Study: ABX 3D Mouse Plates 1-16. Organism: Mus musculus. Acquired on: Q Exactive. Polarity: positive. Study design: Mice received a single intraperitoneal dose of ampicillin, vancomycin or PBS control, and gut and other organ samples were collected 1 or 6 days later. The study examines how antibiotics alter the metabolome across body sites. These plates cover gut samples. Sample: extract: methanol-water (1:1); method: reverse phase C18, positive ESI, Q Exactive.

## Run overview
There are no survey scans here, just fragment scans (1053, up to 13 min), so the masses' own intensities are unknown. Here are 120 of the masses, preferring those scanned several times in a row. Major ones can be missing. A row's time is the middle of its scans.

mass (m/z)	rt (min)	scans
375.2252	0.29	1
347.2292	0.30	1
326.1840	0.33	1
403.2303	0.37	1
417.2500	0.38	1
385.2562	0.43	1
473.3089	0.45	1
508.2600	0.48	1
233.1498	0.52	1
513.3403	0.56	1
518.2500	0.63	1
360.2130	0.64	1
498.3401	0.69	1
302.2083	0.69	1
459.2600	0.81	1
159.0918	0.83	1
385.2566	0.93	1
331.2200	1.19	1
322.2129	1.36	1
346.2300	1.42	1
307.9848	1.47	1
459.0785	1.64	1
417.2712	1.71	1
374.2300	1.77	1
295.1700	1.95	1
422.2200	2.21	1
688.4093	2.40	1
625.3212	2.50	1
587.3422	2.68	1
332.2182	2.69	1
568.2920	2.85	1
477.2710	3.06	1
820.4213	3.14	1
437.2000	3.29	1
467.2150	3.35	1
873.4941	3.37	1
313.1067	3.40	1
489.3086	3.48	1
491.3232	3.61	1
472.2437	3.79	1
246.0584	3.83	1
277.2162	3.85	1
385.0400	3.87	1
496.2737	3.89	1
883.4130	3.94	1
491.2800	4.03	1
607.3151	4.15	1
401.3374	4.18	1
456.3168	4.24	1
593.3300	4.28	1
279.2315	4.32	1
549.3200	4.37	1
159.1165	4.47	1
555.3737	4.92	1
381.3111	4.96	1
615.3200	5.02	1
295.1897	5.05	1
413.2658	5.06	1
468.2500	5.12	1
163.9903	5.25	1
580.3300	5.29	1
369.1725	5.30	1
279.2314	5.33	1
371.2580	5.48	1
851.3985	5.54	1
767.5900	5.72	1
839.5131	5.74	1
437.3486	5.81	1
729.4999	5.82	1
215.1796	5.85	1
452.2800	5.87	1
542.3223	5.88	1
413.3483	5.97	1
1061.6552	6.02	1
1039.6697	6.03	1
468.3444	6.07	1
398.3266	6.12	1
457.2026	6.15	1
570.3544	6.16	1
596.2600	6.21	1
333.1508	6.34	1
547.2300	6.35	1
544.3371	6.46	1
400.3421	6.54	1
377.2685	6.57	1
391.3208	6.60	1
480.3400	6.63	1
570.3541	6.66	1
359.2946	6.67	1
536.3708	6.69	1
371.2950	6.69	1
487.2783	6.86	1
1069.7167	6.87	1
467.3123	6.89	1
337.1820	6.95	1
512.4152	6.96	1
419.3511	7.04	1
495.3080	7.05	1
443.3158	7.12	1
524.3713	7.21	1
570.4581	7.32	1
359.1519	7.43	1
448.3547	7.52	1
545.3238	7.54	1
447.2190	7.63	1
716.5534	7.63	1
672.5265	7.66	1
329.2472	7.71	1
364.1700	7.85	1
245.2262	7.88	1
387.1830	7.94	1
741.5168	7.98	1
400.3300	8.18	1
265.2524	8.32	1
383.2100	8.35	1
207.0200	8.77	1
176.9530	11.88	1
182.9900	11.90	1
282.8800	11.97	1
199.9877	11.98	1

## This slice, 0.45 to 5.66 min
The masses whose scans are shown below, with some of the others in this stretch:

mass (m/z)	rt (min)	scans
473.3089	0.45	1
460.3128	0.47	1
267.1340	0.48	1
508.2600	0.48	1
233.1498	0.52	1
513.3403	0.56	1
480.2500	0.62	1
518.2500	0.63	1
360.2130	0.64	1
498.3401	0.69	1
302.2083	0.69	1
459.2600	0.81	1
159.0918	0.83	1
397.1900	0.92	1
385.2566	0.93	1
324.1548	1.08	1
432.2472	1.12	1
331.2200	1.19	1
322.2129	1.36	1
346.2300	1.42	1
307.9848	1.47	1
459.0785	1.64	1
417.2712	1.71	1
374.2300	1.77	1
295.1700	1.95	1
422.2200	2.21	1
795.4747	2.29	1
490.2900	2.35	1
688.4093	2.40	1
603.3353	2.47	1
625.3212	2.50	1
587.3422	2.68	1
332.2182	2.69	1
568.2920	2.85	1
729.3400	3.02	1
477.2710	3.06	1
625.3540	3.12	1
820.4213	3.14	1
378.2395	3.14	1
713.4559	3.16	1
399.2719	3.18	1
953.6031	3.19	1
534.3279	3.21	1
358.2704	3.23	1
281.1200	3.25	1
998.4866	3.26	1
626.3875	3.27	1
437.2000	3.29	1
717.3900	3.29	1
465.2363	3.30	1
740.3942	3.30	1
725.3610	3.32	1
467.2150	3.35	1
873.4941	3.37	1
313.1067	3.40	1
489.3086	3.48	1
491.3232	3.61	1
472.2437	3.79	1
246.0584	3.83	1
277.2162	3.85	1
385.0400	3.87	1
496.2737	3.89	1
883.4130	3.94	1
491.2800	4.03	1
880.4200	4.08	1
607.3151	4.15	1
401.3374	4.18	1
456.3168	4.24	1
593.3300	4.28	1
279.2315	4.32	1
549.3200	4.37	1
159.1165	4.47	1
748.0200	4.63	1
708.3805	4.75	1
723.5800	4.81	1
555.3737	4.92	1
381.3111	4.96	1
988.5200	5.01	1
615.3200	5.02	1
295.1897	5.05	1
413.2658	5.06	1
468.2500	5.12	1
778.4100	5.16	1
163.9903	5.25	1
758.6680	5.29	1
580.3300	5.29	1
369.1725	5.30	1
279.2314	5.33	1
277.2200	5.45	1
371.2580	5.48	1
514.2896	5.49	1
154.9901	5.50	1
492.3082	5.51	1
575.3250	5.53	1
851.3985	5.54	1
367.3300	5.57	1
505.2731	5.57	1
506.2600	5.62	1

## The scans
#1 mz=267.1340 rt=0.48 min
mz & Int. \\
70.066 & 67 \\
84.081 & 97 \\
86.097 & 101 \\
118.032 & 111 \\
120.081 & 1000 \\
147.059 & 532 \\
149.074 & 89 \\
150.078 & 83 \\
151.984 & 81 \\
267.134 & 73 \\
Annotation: Likely H-Thr-Phe-OH, CC(O)C(N)C(=O)NC(Cc1ccccc1)C(=O)O or a close isomer (C13H18N2O4, [M+H]+). Class: Carboxylic acids and derivatives. This scan alone may not settle the call.
Peak formulas, by exact mass:
  70.066: C4H8N+
  84.081: C5H10N+
  86.097: C5H12N+
  120.081: C8H10N+
  267.134: C13H19N2O4+ precursor

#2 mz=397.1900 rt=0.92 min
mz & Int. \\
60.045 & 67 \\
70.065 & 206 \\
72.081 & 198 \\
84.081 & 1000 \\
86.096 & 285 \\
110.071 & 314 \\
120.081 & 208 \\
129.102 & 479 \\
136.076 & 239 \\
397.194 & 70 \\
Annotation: Small ions: 136.076 C8H10NO+, 129.102 C6H13N2O+, 120.081 C8H10N+, 110.071 C5H8N3+, 86.096 C5H12N+, 84.081 C5H10N+, 72.081 C4H10N+, 70.065 C4H8N+, 60.045 C2H6NO+. Tentative formulas, best first: C18H29N4O4S+, score 0.24. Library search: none.

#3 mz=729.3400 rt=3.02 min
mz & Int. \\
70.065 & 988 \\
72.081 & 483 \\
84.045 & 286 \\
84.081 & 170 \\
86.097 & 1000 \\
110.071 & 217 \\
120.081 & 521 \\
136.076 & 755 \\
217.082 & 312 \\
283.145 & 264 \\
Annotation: Small ions: 136.076 C8H10NO+, 120.081 C8H10N+, 110.071 C5H8N3+, 86.097 C5H12N+, 84.081 C5H10N+, 84.045 C4H6NO+, 72.081 C4H10N+, 70.065 C4H8N+. Tentative formulas, best first: C29H53N4O17+, score 0.36. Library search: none.

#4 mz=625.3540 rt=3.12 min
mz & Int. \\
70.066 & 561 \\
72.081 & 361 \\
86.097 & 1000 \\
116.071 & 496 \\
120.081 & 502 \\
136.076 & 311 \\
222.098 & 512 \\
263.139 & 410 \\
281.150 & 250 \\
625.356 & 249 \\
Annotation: Small ions: 136.076 C8H10NO+, 120.081 C8H10N+, 116.071 C5H10NO2+, 86.097 C5H12N+, 72.081 C4H10N+, 70.066 C4H8N+. Tentative formulas, best first: C28H53N2O13+, score 0.20. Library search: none.

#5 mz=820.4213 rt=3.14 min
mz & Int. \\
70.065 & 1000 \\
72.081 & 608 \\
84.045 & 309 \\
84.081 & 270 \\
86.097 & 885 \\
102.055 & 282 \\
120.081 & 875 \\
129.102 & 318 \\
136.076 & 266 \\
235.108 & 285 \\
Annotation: Small ions: 136.076 C8H10NO+, 129.102 C6H13N2O+, 120.081 C8H10N+, 102.055 C4H8NO2+, 86.097 C5H12N+, 84.081 C5H10N+, 84.045 C4H6NO+, 72.081 C4H10N+, 70.065 C4H8N+. No formula scored well. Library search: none.

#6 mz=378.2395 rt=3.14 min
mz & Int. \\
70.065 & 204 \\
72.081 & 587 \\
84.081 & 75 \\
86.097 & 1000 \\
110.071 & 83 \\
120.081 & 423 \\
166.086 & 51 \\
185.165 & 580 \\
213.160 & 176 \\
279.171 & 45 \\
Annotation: Likely formula C20H31N3O4 ([M+H]+, ion C20H32N3O4+). Class: Polypeptides.
Peak formulas, by exact mass:
  70.065: C4H8N+
  72.081: C4H10N+
  84.081: C5H10N+
  86.097: C5H12N+
  110.071: C5H8N3+
  120.081: C8H10N+
  166.086: C9H12NO2+
  185.165: C10H21N2O+
  213.160: C11H21N2O2+
  279.171: C15H23N2O3+
Structure candidates for C20H31N3O4 [M+H]+, most likely first:
  Val-Leu-Phe, CC(C)CC(NC(=O)C(N)C(C)C)C(=O)NC(Cc1ccccc1)C(=O)O: 19%
  Val-Ile-Phe, CCC(C)C(NC(=O)C(N)C(C)C)C(=O)NC(Cc1ccccc1)C(=O)O: 8%
  something else: 73%

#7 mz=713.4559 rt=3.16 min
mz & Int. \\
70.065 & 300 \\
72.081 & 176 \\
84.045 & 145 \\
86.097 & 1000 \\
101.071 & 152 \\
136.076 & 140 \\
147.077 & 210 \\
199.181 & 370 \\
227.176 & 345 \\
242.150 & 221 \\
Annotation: Tentative composition C33H61N8O9+.
Peak formulas, by exact mass:
  70.065: C4H8N+
  72.081: C4H10N+
  84.045: C4H6NO+
  86.097: C5H12N+
  101.071: C4H9N2O+
  136.076: C8H10NO+
  147.077: C5H11N2O3+
  199.181: C11H23N2O+
  227.176: C12H23N2O2+
  242.150: C11H20N3O3+

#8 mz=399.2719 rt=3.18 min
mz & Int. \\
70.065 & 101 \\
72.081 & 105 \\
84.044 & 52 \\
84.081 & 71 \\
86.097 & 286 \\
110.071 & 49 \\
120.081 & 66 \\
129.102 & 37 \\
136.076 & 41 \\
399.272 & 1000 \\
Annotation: Small ions: 136.076 C8H10NO+, 129.102 C6H13N2O+, 120.081 C8H10N+, 110.071 C5H8N3+, 86.097 C5H12N+, 84.081 C5H10N+, 84.044 C4H6NO+, 72.081 C4H10N+, 70.065 C4H8N+. Tentative formulas, best first: C18H35N6O4+, score 0.18. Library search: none.

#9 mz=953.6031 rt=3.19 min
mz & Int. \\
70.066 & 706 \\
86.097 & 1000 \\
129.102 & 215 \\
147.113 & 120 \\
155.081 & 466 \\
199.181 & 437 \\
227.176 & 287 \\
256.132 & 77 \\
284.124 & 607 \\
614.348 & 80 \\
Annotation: Likely formula C45H80N10O12 ([M+H]+, ion C45H81N10O12+).
Peak formulas, by exact mass:
  70.066: C4H8N+
  86.097: C5H12N+
  129.102: C6H13N2O+
  147.113: C6H15N2O2+
  155.081: C7H11N2O2+
  199.181: C11H23N2O+
  227.176: C12H23N2O2+
  256.132: C12H14N7+
  284.124: C12H18N3O5+
  614.348: C22H48N9O11+

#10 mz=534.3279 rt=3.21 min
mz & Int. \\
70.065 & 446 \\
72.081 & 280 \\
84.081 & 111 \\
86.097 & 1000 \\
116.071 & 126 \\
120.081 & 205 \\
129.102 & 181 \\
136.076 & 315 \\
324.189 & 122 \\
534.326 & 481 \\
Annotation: Likely formula C25H45N5O6 ([M+Na]+, ion C25H45N5NaO6+). Another ion of the same compound would help confirm this.
Peak formulas, by exact mass:
  70.065: C4H8N+
  72.081: C4H10N+
  84.081: C5H10N+
  86.097: C5H12N+
  116.071: C5H10NO2+
  120.081: C8H10N+
  129.102: C6H13N2O+
  136.076: C8H10NO+
  534.326: C25H45N5NaO6+ precursor

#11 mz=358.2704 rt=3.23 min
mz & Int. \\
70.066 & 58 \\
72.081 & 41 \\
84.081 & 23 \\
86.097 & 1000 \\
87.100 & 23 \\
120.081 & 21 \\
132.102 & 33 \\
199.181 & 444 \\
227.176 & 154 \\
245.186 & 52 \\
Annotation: Likely formula C18H35N3O4 ([M+H]+, ion C18H36N3O4+).
Peak formulas, by exact mass:
  70.066: C4H8N+
  72.081: C4H10N+
  86.097: C5H12N+
  199.181: C11H23N2O+
  227.176: C12H23N2O2+
  245.186: C12H25N2O3+
Structure candidates for C18H35N3O4 [M+H]+, most likely first:
  Leu-leu-leu, CC(C)CC(N)C(=O)NC(CC(C)C)C(=O)NC(CC(C)C)C(=O)O: 15%
  Ile-Ile-Ile, CCC(C)C(N)C(=O)NC(C(=O)NC(C(=O)O)C(C)CC)C(C)CC: 4%
  something else: 81%

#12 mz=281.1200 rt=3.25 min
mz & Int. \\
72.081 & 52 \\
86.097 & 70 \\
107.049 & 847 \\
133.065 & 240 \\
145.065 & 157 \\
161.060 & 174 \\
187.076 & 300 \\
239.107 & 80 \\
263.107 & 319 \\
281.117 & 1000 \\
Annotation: Tentative composition C18H17O3+.
Peak formulas, by exact mass:
  107.049: C7H7O+
  133.065: C9H9O+
  145.065: C10H9O+
  161.060: C10H9O2+
  187.076: C12H11O2+
  239.107: C16H15O2+
  263.107: C18H15O2+
  281.117: C18H17O3+ precursor

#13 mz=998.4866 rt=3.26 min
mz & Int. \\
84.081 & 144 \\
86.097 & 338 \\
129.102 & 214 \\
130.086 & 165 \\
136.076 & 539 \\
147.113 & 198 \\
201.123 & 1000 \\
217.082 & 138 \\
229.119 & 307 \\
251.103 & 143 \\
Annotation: Tentative composition C44H72N9O15S+. Class: Polypeptides.
Peak formulas, by exact mass:
  84.081: C5H10N+
  86.097: C5H12N+
  129.102: C6H13N2O+
  130.086: C6H12NO2+
  136.076: C8H10NO+
  147.113: C6H15N2O2+
  201.123: C9H17N2O3+
  217.082: C8H13N2O5+

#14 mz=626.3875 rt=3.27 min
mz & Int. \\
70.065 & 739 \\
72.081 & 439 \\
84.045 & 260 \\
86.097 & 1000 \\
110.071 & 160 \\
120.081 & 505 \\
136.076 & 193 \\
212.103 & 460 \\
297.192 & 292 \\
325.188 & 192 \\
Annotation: Tentatively CCC(C)C(NC(=O)CNC(=O)C(CC(C)C)NC(=O)C1CCCN1)C(=O)NC(C(=O)NCC(=O)NCC(=O)O)C(C)CC or a related isomer (C29H51N7O8, [M+H]+). Class: Polypeptides.
Peak formulas, by exact mass:
  70.065: C4H8N+
  72.081: C4H10N+
  84.045: C4H6NO+
  86.097: C5H12N+
  110.071: C5H8N3+
  120.081: C8H10N+
  136.076: C8H10NO+
  212.103: C9H14N3O3+
  325.188: C15H25N4O4+

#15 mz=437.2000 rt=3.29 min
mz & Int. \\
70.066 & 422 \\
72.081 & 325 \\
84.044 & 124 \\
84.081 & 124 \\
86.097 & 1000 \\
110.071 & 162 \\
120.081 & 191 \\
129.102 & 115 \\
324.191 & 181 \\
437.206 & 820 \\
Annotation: Small ions: 129.102 C6H13N2O+, 120.081 C8H10N+, 110.071 C5H8N3+, 86.097 C5H12N+, 84.081 C5H10N+, 84.044 C4H6NO+, 72.081 C4H10N+, 70.066 C4H8N+. No formula scored well. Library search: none.

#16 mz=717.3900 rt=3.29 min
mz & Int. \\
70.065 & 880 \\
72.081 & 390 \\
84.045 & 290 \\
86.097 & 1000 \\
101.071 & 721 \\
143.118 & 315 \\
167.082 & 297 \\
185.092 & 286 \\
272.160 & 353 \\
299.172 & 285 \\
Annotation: Likely formula C34H52N8O9 ([M+H]+, ion C34H53N8O9+).
Peak formulas, by exact mass:
  70.065: C4H8N+
  72.081: C4H10N+
  84.045: C4H6NO+
  86.097: C5H12N+
  101.071: C4H9N2O+
  143.118: C7H15N2O+
  167.082: C8H11N2O2+
  185.092: C8H13N2O3+
  272.160: C12H22N3O4+

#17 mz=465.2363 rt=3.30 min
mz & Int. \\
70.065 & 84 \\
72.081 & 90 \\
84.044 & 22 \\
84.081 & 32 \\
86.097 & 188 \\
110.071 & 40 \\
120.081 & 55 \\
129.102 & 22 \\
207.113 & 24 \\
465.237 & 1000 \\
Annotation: Tentative composition C25H34N2NaO5+. Another ion of the same compound would help confirm this.
Peak formulas, by exact mass:
  70.065: C4H8N+
  72.081: C4H10N+
  84.044: C4H6NO+
  84.081: C5H10N+
  86.097: C5H12N+
  120.081: C8H10N+
  129.102: C6H13N2O+
  207.113: C11H15N2O2+
  465.237: C25H34N2NaO5+ precursor

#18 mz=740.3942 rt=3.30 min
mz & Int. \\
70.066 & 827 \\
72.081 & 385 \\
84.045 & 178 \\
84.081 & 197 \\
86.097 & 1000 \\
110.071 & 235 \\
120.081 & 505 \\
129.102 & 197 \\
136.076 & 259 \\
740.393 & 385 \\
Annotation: Tentative composition C35H55N7NaO9+. Another ion of the same compound would help confirm this.
Peak formulas, by exact mass:
  70.066: C4H8N+
  72.081: C4H10N+
  84.045: C4H6NO+
  84.081: C5H10N+
  86.097: C5H12N+
  110.071: C5H8N3+
  120.081: C8H10N+
  129.102: C6H13N2O+
  136.076: C8H10NO+
  740.393: C35H55N7NaO9+ precursor

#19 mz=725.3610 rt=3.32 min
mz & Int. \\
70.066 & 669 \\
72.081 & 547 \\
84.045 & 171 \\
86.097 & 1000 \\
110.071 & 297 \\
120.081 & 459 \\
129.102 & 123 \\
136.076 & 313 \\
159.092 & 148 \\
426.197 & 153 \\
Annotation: Small ions: 159.092 C10H11N2+, 136.076 C8H10NO+, 129.102 C6H13N2O+, 120.081 C8H10N+, 110.071 C5H8N3+, 86.097 C5H12N+, 84.045 C4H6NO+, 72.081 C4H10N+, 70.066 C4H8N+. No formula scored well. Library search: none.

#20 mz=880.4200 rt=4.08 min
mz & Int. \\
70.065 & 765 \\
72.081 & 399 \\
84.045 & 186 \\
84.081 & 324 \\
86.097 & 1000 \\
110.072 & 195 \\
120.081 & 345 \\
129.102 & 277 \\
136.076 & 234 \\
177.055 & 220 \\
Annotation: Small ions: 136.076 C8H10NO+, 129.102 C6H13N2O+, 120.081 C8H10N+, 110.072 C5H8N3+, 86.097 C5H12N+, 84.081 C5H10N+, 84.045 C4H6NO+, 72.081 C4H10N+, 70.065 C4H8N+. No formula scored well. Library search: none.

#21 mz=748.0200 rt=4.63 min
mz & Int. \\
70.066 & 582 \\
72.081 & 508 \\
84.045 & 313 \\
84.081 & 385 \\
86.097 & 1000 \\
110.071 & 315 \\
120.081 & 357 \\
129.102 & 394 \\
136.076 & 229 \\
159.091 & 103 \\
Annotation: Small ions: 159.091 C10H11N2+, 136.076 C8H10NO+, 120.081 C8H10N+, 110.071 C5H8N3+, 86.097 C5H12N+, 84.081 C5H10N+, 84.045 C4H6NO+, 72.081 C4H10N+, 70.066 C4H8N+. No formula scored well. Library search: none.

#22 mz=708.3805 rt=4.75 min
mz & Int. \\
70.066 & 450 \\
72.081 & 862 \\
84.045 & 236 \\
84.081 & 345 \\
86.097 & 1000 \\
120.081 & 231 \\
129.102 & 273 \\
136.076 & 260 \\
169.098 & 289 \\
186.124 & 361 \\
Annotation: Small ions: 169.098 C8H13N2O2+, 136.076 C8H10NO+, 129.102 C6H13N2O+, 120.081 C8H10N+, 86.097 C5H12N+, 84.081 C5H10N+, 84.045 C4H6NO+, 72.081 C4H10N+, 70.066 C4H8N+. No formula scored well. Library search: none.

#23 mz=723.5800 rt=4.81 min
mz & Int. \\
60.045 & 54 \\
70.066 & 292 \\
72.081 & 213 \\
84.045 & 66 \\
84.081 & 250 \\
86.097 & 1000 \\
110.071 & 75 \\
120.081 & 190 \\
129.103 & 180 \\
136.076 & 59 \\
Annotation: Small ions: 136.076 C8H10NO+, 129.103 C6H13N2O+, 120.081 C8H10N+, 110.071 C5H8N3+, 86.097 C5H12N+, 84.081 C5H10N+, 84.045 C4H6NO+, 72.081 C4H10N+, 70.066 C4H8N+, 60.045 C2H6NO+. Tentative formulas, best first: C42H80N2O5P+, score 0.20. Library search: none.

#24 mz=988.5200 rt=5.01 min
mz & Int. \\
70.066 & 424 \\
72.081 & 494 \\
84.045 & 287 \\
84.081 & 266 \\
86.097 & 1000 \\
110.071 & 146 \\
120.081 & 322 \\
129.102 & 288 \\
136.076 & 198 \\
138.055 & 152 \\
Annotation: Small ions: 138.055 C7H8NO2+, 136.076 C8H10NO+, 120.081 C8H10N+, 110.071 C5H8N3+, 86.097 C5H12N+, 84.081 C5H10N+, 84.045 C4H6NO+, 72.081 C4H10N+, 70.066 C4H8N+. No formula scored well. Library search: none.

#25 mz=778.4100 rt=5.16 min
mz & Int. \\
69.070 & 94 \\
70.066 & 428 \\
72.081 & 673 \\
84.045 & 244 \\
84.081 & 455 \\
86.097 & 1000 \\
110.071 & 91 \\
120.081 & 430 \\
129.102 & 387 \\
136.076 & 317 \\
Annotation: Small ions: 136.076 C8H10NO+, 129.102 C6H13N2O+, 120.081 C8H10N+, 110.071 C5H8N3+, 86.097 C5H12N+, 84.081 C5H10N+, 84.045 C4H6NO+, 72.081 C4H10N+, 70.066 C4H8N+, 69.070 C5H9+. No formula scored well. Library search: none.

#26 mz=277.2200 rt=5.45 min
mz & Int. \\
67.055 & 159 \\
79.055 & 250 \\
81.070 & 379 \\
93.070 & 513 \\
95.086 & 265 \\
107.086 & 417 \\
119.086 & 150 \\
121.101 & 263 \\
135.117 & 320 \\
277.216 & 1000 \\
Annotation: Small ions: 67.055 C5H7+. No formula scored well. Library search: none.

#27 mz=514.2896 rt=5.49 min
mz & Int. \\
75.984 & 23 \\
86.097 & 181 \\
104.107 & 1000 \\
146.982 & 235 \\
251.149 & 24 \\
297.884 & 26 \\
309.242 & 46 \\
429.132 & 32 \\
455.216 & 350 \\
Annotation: Lipid LPC 16:2 (C24H46NO7P, [M+Na]+); chains and positions are not fixed.
Peak formulas, by exact mass:
  86.097: C5H12N+
  104.107: C5H14NO+
  146.982: C2H5NaO4P+
  309.242: C19H33O3+
  455.216: C21H37NaO7P+

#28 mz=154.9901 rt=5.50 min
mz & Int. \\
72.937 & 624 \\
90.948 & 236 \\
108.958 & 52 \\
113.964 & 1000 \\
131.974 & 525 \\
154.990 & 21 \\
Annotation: Likely inorganic or metal-containing ion.

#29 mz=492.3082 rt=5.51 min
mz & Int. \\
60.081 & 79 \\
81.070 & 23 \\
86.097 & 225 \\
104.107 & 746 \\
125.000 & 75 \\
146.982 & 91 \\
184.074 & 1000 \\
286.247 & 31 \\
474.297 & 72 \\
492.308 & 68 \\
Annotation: Appears at about the same time as scan 27, and together they fit one molecule, C24H46NO7P, as [M+Na]+ there and [M+H]+ here. A weak lead: LPC 16:2, C24H46NO7P, [M+H]+.
Peak formulas, by exact mass:
  60.081: C3H10N+
  86.097: C5H12N+
  104.107: C5H14NO+
  125.000: C2H6O4P+
  184.074: C5H15NO4P+
  474.297: C24H45NO6P+
  492.308: C24H47NO7P+ precursor

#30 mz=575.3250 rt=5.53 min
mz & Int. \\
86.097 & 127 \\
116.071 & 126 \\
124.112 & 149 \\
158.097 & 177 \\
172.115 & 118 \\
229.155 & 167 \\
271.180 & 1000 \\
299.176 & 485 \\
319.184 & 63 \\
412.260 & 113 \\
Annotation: Small ions: 158.097 C11H12N+, 124.112 C8H14N+, 116.071 C5H10NO2+, 86.097 C5H12N+. No formula scored well. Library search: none.

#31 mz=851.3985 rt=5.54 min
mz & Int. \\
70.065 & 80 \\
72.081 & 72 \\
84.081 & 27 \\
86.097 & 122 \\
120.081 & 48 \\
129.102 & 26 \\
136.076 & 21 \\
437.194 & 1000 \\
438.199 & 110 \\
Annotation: Small ions: 86.097 C5H12N+, 72.081 C4H10N+, 70.065 C4H8N+. No formula scored well. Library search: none.

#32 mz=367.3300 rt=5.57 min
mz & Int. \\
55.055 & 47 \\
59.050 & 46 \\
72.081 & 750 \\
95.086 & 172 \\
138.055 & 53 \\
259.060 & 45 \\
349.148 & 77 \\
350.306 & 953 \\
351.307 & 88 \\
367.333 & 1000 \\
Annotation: A weak lead: FA 18:2;O amide of putrescine, C22H42N2O2, [M+H]+.
Peak formulas, by exact mass:
  55.055: C4H7+
  59.050: C3H7O+
  72.081: C4H10N+
  95.086: C7H11+
  138.055: C7H8NO2+
  350.306: C22H40NO2+
  367.333: C22H43N2O2+ precursor

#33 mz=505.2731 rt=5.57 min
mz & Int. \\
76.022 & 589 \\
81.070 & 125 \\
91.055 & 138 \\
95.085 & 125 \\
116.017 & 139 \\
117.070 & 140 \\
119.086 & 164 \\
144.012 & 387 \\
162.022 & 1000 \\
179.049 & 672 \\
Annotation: Tentative composition C27H41N2O5S+.
Peak formulas, by exact mass:
  76.022: C2H6NS+
  81.070: C6H9+
  91.055: C7H7+
  95.085: C7H11+
  116.017: C4H6NOS+
  117.070: C9H9+
  119.086: C9H11+
  144.012: C5H6NO2S+
  162.022: C5H8NO3S+

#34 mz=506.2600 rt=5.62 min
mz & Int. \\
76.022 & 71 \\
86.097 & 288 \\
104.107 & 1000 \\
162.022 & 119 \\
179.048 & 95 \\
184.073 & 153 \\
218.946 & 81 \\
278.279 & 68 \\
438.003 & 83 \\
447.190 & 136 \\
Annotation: Small ions: 104.107 C5H14NO+, 86.097 C5H12N+. No formula scored well. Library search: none.

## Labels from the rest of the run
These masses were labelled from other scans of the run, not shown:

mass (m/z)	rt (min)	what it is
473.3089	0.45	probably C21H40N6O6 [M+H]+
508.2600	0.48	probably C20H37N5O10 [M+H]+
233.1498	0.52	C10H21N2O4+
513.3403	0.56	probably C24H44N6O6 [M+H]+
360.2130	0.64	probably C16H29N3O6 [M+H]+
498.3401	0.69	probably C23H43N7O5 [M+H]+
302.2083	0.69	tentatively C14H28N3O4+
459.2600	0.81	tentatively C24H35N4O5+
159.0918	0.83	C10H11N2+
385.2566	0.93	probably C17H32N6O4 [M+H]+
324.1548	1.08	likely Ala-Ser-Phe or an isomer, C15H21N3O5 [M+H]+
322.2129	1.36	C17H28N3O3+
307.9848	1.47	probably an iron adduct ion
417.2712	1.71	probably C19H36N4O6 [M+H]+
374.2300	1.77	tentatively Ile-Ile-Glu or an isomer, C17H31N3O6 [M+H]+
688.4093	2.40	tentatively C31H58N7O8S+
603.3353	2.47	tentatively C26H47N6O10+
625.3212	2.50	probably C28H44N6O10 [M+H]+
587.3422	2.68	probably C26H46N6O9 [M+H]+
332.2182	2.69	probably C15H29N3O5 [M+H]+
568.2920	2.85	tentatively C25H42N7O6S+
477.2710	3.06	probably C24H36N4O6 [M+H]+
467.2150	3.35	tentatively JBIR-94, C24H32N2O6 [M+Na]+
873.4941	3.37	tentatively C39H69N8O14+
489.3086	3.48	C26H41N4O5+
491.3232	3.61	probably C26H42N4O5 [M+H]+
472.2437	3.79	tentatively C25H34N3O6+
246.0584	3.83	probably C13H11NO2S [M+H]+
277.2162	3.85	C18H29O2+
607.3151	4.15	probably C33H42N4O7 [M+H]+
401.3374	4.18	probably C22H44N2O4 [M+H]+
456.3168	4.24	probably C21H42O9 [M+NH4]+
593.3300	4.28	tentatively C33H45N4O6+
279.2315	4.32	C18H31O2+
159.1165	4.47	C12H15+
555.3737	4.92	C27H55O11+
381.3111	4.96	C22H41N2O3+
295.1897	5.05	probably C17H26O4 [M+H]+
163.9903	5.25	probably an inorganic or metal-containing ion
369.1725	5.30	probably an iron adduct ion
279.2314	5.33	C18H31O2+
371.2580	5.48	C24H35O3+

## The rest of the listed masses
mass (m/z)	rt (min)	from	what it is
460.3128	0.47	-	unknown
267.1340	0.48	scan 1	likely H-Thr-Phe-OH or an isomer, C13H18N2O4 [M+H]+
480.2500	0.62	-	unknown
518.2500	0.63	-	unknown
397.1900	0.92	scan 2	unknown
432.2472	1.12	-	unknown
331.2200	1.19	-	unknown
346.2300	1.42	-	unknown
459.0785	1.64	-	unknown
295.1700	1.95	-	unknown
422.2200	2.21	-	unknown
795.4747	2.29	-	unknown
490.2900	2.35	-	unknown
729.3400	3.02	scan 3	unknown
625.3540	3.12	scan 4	unknown
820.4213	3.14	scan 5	unknown
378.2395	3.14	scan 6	probably C20H31N3O4 [M+H]+
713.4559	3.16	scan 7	tentatively C33H61N8O9+
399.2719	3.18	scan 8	unknown
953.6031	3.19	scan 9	probably C45H80N10O12 [M+H]+
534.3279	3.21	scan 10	probably C25H45N5O6 [M+Na]+
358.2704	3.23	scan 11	probably C18H35N3O4 [M+H]+
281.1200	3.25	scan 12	tentatively C18H17O3+
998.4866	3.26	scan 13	tentatively C44H72N9O15S+
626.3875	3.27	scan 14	tentatively CCC(C)C(NC(=O)CNC(=O)C(CC(C)C)NC(=O)C1CCCN1)C(=O)NC(C(=O)NCC(=O)NCC(=O)O)C(C)CC or an isomer, C29H51N7O8 [M+H]+
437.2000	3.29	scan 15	unknown
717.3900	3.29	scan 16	probably C34H52N8O9 [M+H]+
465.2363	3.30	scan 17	tentatively C25H34N2NaO5+
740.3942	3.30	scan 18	tentatively C35H55N7NaO9+
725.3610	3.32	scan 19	unknown
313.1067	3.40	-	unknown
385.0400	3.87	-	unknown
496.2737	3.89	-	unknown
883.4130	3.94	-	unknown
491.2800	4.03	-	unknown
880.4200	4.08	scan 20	unknown
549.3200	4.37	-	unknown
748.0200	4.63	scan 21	unknown
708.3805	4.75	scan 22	unknown
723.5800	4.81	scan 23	unknown
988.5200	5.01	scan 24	unknown
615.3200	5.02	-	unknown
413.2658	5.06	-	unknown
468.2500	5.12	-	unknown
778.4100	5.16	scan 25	unknown
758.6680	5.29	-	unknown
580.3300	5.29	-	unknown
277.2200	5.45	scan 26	unknown
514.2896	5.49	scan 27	LPC 16:2, C24H46NO7P [M+Na]+
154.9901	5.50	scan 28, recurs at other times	probably an inorganic or metal-containing ion (perhaps background, or a peak's tail)
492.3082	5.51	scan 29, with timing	probably [M+H]+ of the molecule that gives 514.2896 (LPC 16:2)
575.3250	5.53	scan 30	unknown
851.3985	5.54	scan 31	unknown
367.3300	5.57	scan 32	tentatively FA 18:2;O amide of putrescine, C22H42N2O2 [M+H]+
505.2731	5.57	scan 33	tentatively C27H41N2O5S+
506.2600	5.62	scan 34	unknown

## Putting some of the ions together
- At 5.49 min, 2 masses probably come from one molecule, LPC 16:2 (C24H46NO7P): 514.2896 [M+Na]+ and 492.3082 [M+H]+.